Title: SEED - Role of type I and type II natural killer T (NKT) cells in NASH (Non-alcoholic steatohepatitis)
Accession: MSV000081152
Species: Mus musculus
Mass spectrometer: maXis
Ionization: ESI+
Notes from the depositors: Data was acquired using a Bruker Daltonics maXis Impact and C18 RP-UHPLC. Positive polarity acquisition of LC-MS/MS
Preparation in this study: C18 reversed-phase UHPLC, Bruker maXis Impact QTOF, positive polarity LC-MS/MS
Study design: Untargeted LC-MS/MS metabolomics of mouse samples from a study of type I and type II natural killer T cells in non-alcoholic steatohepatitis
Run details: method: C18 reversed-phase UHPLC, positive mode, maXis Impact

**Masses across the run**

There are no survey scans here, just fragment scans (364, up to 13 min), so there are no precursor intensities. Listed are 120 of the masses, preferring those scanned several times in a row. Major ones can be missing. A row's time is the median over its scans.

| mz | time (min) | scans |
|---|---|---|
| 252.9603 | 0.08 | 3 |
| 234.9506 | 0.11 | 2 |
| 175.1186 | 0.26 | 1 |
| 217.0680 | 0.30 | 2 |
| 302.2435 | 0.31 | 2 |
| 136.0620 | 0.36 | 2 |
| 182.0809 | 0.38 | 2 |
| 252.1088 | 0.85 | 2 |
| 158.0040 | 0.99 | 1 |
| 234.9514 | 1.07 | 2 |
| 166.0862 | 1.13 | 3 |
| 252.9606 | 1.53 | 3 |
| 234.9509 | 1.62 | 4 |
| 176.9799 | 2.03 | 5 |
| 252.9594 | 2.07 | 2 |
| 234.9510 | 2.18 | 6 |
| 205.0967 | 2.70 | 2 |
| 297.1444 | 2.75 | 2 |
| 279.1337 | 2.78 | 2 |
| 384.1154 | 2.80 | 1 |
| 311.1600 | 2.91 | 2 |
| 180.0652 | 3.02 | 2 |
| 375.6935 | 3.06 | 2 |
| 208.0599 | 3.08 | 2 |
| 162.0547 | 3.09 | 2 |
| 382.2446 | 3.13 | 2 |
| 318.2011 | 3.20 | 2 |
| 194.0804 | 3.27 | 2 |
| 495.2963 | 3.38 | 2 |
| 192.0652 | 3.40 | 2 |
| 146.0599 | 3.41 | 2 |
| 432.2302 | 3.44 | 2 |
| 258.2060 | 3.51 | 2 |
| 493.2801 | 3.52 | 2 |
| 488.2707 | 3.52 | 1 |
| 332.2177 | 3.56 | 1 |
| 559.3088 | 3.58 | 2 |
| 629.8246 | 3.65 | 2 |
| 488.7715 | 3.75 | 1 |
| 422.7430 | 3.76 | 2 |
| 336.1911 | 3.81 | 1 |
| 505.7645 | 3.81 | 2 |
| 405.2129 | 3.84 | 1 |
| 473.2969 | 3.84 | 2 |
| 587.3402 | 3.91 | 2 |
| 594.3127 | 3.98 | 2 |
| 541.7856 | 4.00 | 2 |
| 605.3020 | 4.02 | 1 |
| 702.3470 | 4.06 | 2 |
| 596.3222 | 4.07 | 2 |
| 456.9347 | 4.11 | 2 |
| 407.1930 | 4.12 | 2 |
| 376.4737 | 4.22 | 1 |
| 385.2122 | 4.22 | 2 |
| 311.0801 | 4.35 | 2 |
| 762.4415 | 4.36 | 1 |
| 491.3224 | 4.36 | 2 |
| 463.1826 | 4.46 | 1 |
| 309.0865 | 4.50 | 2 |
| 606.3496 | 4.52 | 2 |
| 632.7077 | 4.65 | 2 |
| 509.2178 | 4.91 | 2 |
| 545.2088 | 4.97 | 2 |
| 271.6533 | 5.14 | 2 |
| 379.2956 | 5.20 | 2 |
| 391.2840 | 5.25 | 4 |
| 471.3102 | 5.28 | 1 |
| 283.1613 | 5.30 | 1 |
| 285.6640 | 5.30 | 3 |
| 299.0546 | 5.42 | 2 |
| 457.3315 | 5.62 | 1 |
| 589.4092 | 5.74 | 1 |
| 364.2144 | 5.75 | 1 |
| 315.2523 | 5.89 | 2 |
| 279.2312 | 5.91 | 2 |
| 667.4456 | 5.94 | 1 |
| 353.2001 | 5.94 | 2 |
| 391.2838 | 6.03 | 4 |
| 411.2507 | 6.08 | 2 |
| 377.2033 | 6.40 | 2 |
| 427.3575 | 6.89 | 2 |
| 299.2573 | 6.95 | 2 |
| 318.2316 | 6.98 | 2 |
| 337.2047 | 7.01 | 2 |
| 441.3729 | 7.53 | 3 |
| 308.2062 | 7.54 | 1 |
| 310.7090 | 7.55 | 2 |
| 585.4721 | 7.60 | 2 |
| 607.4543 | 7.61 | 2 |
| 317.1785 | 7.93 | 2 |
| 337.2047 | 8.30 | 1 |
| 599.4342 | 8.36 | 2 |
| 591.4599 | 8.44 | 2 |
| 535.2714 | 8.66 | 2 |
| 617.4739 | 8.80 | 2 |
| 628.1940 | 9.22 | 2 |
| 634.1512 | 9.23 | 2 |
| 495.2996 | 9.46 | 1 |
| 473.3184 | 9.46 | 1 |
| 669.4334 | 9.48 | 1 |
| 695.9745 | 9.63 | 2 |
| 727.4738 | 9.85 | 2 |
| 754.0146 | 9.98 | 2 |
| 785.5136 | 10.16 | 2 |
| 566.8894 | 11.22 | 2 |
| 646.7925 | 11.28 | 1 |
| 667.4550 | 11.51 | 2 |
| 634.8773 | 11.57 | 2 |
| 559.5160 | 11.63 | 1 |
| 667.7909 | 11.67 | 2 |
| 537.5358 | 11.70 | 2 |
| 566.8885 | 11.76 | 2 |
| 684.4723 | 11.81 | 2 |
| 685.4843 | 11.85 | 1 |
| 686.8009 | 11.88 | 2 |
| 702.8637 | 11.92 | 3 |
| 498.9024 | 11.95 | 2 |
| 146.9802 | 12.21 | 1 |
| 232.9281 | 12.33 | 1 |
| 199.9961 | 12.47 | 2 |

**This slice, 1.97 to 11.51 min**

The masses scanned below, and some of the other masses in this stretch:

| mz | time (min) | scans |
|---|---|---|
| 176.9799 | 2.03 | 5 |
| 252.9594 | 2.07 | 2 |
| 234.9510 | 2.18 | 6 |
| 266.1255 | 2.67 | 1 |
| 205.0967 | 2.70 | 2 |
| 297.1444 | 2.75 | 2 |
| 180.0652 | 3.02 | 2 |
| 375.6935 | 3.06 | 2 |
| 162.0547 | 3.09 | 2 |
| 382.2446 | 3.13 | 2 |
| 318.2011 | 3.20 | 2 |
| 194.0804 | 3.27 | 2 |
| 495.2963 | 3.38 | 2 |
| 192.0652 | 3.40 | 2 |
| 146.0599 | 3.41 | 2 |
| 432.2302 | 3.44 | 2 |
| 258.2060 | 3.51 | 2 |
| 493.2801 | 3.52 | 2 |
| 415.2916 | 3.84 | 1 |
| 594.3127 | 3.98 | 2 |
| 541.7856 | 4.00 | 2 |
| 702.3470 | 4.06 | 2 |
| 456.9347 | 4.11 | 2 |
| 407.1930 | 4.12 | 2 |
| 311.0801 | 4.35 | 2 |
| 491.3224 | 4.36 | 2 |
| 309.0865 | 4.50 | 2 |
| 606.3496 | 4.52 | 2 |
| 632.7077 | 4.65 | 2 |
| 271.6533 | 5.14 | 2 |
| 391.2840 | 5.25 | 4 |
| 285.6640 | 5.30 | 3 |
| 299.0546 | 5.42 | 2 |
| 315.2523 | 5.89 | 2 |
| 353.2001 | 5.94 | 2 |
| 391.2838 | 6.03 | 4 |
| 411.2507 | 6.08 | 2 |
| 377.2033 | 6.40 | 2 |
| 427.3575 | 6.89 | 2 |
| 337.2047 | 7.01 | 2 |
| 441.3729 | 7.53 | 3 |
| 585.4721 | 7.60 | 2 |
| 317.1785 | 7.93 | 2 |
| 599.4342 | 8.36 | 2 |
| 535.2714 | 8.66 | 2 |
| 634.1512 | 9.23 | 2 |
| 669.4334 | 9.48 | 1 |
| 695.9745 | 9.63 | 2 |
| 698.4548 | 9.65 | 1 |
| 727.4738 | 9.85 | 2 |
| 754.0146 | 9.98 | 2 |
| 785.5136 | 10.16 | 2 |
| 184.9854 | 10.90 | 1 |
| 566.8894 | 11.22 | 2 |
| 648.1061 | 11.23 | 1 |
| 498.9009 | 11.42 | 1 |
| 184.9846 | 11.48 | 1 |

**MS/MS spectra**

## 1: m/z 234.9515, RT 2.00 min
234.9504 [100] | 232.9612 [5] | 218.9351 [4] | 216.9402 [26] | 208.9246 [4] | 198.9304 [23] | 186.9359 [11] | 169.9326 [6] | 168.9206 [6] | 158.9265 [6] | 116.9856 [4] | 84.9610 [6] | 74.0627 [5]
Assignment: Reads as inorganic or metal-containing ion.

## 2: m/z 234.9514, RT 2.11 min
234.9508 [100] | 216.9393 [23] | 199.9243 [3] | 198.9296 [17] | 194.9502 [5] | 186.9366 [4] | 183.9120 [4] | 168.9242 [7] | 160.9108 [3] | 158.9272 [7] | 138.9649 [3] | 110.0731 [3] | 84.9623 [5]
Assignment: Reads as inorganic or metal-containing ion.

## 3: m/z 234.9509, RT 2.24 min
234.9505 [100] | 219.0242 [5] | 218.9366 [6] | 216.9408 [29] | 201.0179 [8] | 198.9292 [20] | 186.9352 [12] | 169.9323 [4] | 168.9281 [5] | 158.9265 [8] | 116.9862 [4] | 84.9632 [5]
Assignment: Reads as inorganic or metal-containing ion.

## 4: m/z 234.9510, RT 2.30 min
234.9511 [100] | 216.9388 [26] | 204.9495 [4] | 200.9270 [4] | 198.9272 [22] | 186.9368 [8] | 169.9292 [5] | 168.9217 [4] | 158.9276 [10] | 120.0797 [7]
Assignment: Reads as inorganic or metal-containing ion.

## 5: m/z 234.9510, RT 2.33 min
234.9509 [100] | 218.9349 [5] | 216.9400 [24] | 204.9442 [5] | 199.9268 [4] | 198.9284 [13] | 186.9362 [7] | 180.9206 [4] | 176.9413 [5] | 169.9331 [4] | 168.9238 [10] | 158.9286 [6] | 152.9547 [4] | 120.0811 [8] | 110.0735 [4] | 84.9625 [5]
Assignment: Reads as inorganic or metal-containing ion.

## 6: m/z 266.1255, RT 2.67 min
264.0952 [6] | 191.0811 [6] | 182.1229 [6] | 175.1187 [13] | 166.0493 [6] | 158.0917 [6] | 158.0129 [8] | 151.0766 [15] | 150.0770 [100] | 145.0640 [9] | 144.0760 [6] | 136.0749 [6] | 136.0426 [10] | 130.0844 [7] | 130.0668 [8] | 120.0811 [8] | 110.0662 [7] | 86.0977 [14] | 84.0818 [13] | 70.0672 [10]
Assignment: Fragments with one fitting formula: 158.0917 C6H12N3O2+, 144.0760 C5H10N3O2+, 120.0811 C8H10N+. Formula: undetermined. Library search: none.

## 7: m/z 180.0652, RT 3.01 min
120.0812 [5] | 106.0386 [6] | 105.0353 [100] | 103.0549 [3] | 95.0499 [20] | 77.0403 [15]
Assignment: Composition C9H10NO3+; not identified further. A better scan would help confirm this. Much of the strong signal is not assigned to this ion.

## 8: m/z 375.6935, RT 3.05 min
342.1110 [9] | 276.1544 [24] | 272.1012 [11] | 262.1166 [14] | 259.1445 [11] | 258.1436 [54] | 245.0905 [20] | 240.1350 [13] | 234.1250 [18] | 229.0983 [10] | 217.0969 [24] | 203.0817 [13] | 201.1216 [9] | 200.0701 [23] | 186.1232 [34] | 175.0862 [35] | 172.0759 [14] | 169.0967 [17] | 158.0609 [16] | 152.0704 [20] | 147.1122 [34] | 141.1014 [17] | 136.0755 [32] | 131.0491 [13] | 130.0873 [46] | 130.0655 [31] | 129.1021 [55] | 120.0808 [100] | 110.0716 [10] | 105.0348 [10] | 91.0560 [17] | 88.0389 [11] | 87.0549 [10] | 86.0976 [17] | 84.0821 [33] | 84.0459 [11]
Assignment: Fragments with one fitting formula: 147.1122 C6H15N2O2+, 130.0655 C9H8N+, 120.0808 C8H10N+, 88.0389 C3H6NO2+, 87.0549 C3H7N2O+. Formula: undetermined. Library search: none.

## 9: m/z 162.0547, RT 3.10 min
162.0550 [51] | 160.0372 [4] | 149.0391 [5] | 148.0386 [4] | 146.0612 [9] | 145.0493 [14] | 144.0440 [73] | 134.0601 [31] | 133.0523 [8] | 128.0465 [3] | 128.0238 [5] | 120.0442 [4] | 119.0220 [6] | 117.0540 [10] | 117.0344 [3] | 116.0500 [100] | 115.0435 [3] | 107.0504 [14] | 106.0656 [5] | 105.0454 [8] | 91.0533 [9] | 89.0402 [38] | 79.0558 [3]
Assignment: Likely formula C9H7NO2 ([M+H]+, ion C9H8NO2+). A better scan would help confirm this.
Possible structures for C9H7NO2 [M+H]+ (probability):
2,4-Quinolinediol, Oc1cc(O)c2ccccc2n1 (0.19)
2,8-Quinolinediol, O=c1ccc2cccc(O)c2[nH]1 (0.05)
quinoline-2,6-diol, Oc1ccc2nc(O)ccc2c1 (0.04)
7-hydroxy-1H-quinolin-2-one, O=c1ccc2ccc(O)cc2[nH]1 (0.03)
not listed (0.69)
Annotated peaks:
m/z 91.0533 C7H7+
m/z 106.0656 C7H8N+
m/z 116.0500 C8H6N+
m/z 120.0442 C7H6NO+
m/z 134.0601 C8H8NO+
m/z 144.0440 C9H6NO+
m/z 148.0386 C8H6NO2+
m/z 162.0550 C9H8NO2+ (precursor)

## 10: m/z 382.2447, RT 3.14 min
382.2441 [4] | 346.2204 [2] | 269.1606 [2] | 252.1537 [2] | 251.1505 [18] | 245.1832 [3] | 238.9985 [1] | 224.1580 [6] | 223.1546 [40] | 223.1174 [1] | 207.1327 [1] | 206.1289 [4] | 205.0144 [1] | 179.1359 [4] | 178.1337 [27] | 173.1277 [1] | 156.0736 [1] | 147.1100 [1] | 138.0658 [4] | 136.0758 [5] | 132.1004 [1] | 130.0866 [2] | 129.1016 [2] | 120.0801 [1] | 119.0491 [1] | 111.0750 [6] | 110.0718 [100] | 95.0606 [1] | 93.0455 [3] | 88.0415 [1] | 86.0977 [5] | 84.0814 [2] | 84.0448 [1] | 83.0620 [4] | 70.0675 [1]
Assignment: Likely formula C18H31N5O4 ([M+H]+, ion C18H32N5O4+). Likely class: Polypeptides.
Possible structures for C18H31N5O4 [M+H]+ (probability):
CC(C)CC(NC(=O)C(CC(C)C)NC(=O)C(N)Cc1cnc[nH]1)C(=O)O (0.16)
CCC(C)C(NC(=O)C(CC(C)C)NC(=O)C(N)Cc1cnc[nH]1)C(=O)O (0.08)
CCC(C)C(NC(=O)C(NC(=O)C(N)Cc1cnc[nH]1)C(C)CC)C(=O)O (0.08)
CCC(C)C(NC(=O)C(N)Cc1cnc[nH]1)C(=O)NC(CC(C)C)C(=O)O (0.06)
not listed (0.62)
Annotated peaks:
m/z 110.0718 C5H8N3+
m/z 136.0758 C8H10NO+
m/z 138.0658 C6H8N3O+
m/z 178.1337 C10H16N3+
m/z 206.1289 C11H16N3O+
m/z 223.1546 C11H19N4O+
m/z 251.1505 C12H19N4O2+
m/z 382.2441 C18H32N5O4+ (precursor)

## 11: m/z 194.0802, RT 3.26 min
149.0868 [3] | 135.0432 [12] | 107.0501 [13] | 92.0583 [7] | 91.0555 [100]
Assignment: Tentative composition C10H12NO3+. A better scan would help confirm this.

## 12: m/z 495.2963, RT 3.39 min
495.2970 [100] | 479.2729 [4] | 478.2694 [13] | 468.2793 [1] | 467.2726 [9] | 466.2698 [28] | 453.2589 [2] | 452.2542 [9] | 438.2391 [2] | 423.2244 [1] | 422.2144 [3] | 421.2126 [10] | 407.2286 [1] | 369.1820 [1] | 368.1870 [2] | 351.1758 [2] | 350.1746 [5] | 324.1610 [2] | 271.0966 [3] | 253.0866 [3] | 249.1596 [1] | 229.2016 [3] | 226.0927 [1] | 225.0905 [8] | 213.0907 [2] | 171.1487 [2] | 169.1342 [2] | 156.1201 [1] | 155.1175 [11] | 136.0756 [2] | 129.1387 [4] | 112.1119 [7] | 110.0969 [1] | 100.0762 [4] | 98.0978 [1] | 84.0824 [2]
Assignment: Likely formula C28H38N4O4 ([M+H]+, ion C28H39N4O4+). Likely class: Macrolactams.
Possible structures for C28H38N4O4 [M+H]+ (probability):
O=C1CC2NCCCNCCCCN(CCCN1)C(=O)CCc1ccc(O)c(c1)Oc1ccc2cc1 (in silico) (0.17)
not listed (0.83)
Annotated peaks:
m/z 100.0762 C5H10NO+
m/z 112.1119 C7H14N+
m/z 129.1387 C7H17N2+
m/z 136.0756 C8H10NO+
m/z 155.1175 C8H15N2O+
m/z 169.1342 C9H17N2O+
m/z 171.1487 C9H19N2O+
m/z 213.0907 C14H13O2+
m/z 225.0905 C15H13O2+
m/z 229.2016 C11H25N4O+
m/z 249.1596 C14H21N2O2+
m/z 253.0866 C16H13O3+
m/z 324.1610 C20H22NO3+
m/z 350.1746 C22H24NO3+
m/z 368.1870 C22H26NO4+
m/z 369.1820 C21H25N2O4+
m/z 421.2126 C25H29N2O4+
m/z 438.2391 C25H32N3O4+
m/z 452.2542 C26H34N3O4+
m/z 466.2698 C27H36N3O4+
m/z 478.2694 C28H36N3O4+
m/z 495.2970 C28H39N4O4+ (precursor)

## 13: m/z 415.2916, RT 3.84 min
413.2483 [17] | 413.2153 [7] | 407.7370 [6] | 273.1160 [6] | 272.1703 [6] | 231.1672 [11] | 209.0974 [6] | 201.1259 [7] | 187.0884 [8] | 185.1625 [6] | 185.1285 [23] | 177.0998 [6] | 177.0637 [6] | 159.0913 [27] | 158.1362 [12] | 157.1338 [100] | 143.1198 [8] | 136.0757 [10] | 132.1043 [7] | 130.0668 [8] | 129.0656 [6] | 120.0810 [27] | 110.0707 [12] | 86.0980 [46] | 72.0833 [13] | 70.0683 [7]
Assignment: Fragments with one fitting formula: 159.0913 C10H11N2+, 157.1338 C8H17N2O+, 129.0656 C5H9N2O2+, 120.0810 C8H10N+, 110.0707 C5H8N3+. Formula: undetermined. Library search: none.

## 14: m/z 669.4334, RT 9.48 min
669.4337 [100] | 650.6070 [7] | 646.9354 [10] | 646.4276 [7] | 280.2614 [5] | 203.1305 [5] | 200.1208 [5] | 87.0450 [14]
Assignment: Tentative composition C40H61O8+. A better scan would help confirm this.

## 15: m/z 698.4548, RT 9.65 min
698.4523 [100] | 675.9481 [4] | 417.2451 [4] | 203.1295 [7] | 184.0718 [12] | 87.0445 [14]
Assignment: Reads as siloxane background ion. A better scan would help confirm this.

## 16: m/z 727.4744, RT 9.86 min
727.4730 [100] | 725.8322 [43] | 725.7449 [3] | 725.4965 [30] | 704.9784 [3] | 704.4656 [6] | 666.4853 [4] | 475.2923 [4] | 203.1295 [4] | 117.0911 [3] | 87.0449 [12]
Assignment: Fragments with one fitting formula: 117.0911 C6H13O2+, 87.0449 C4H7O2+. Formula: undetermined. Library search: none.

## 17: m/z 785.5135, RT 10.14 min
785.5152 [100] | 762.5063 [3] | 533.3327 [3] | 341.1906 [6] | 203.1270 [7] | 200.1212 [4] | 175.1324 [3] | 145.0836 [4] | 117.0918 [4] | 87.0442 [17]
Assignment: Fragments with one fitting formula: 117.0918 C6H13O2+, 87.0442 C4H7O2+. Formula: undetermined. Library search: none.

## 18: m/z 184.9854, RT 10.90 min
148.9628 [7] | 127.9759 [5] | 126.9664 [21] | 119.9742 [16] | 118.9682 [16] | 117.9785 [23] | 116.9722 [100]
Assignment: Reads as inorganic or metal-containing ion.

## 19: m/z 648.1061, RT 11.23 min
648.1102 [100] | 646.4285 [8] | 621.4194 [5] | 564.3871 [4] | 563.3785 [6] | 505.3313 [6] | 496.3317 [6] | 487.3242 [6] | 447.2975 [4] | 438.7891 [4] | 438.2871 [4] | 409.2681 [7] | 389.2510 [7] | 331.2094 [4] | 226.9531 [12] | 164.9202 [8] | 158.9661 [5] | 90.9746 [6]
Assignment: Reads as inorganic or metal-containing ion. A better scan would help confirm this.

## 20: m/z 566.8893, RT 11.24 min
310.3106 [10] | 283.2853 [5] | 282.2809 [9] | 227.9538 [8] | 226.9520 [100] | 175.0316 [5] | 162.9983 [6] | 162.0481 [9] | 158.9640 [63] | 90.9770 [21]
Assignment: Reads as salt cluster ion.

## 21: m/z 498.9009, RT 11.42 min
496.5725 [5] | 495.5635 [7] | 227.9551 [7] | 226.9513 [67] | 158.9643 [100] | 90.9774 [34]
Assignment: Reads as salt cluster ion.

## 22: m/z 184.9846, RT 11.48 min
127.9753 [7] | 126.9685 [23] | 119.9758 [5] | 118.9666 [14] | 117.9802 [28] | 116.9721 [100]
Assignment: Reads as inorganic or metal-containing ion.

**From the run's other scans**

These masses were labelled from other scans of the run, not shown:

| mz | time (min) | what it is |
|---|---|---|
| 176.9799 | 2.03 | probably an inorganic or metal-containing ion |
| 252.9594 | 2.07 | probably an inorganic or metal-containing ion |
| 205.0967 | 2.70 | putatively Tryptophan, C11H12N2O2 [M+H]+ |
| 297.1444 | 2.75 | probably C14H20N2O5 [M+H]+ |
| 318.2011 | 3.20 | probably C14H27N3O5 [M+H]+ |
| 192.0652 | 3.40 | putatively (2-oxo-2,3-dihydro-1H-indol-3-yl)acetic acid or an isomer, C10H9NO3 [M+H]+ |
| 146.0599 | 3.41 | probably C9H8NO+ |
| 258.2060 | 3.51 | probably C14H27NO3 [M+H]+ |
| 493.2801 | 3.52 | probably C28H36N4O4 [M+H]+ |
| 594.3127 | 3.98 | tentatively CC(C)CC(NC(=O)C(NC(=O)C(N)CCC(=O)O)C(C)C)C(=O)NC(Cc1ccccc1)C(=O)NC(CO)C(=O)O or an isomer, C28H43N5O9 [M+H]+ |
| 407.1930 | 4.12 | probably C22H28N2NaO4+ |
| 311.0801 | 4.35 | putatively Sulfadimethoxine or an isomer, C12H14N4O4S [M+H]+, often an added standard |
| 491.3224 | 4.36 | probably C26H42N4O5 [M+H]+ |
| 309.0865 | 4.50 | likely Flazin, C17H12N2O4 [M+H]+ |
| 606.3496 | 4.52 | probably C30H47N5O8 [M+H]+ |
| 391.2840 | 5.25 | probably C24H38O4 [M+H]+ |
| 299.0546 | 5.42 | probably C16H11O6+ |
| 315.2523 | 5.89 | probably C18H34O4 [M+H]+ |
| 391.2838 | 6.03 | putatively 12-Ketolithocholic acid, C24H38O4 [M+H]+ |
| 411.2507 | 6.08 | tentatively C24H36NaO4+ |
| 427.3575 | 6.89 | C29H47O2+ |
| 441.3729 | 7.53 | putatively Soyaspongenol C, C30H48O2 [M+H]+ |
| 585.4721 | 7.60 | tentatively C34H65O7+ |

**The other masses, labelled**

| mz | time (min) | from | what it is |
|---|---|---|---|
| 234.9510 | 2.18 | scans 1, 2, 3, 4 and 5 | probably an inorganic or metal-containing ion |
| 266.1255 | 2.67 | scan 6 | unknown |
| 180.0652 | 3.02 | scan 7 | probably C9H10NO3+ (the spectrum may be mixed) |
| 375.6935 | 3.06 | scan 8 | unknown |
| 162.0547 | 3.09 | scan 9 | probably C9H7NO2 [M+H]+ |
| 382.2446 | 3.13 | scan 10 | probably C18H31N5O4 [M+H]+ |
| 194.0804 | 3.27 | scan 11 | tentatively C10H12NO3+ |
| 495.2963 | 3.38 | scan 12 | probably C28H38N4O4 [M+H]+ |
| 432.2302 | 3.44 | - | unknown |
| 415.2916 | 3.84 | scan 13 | unknown |
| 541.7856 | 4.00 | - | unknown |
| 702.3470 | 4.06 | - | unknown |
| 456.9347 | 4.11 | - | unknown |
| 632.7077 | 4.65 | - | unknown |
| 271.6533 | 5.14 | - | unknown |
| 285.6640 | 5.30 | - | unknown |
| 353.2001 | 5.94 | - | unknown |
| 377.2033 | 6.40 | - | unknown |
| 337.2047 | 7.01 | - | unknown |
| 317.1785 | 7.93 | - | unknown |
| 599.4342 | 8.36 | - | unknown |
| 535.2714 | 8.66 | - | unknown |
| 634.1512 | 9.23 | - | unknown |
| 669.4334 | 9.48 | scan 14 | tentatively C40H61O8+ |
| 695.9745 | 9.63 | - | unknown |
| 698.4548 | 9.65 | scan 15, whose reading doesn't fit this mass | unknown |
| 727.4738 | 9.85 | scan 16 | unknown |
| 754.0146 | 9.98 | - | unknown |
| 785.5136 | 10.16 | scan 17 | unknown |
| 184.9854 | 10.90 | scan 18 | probably an inorganic or metal-containing ion |
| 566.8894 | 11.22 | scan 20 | probably a salt cluster ion |
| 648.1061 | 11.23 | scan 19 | probably an inorganic or metal-containing ion |
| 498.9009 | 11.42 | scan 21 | probably a salt cluster ion |
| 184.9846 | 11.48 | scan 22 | probably an inorganic or metal-containing ion |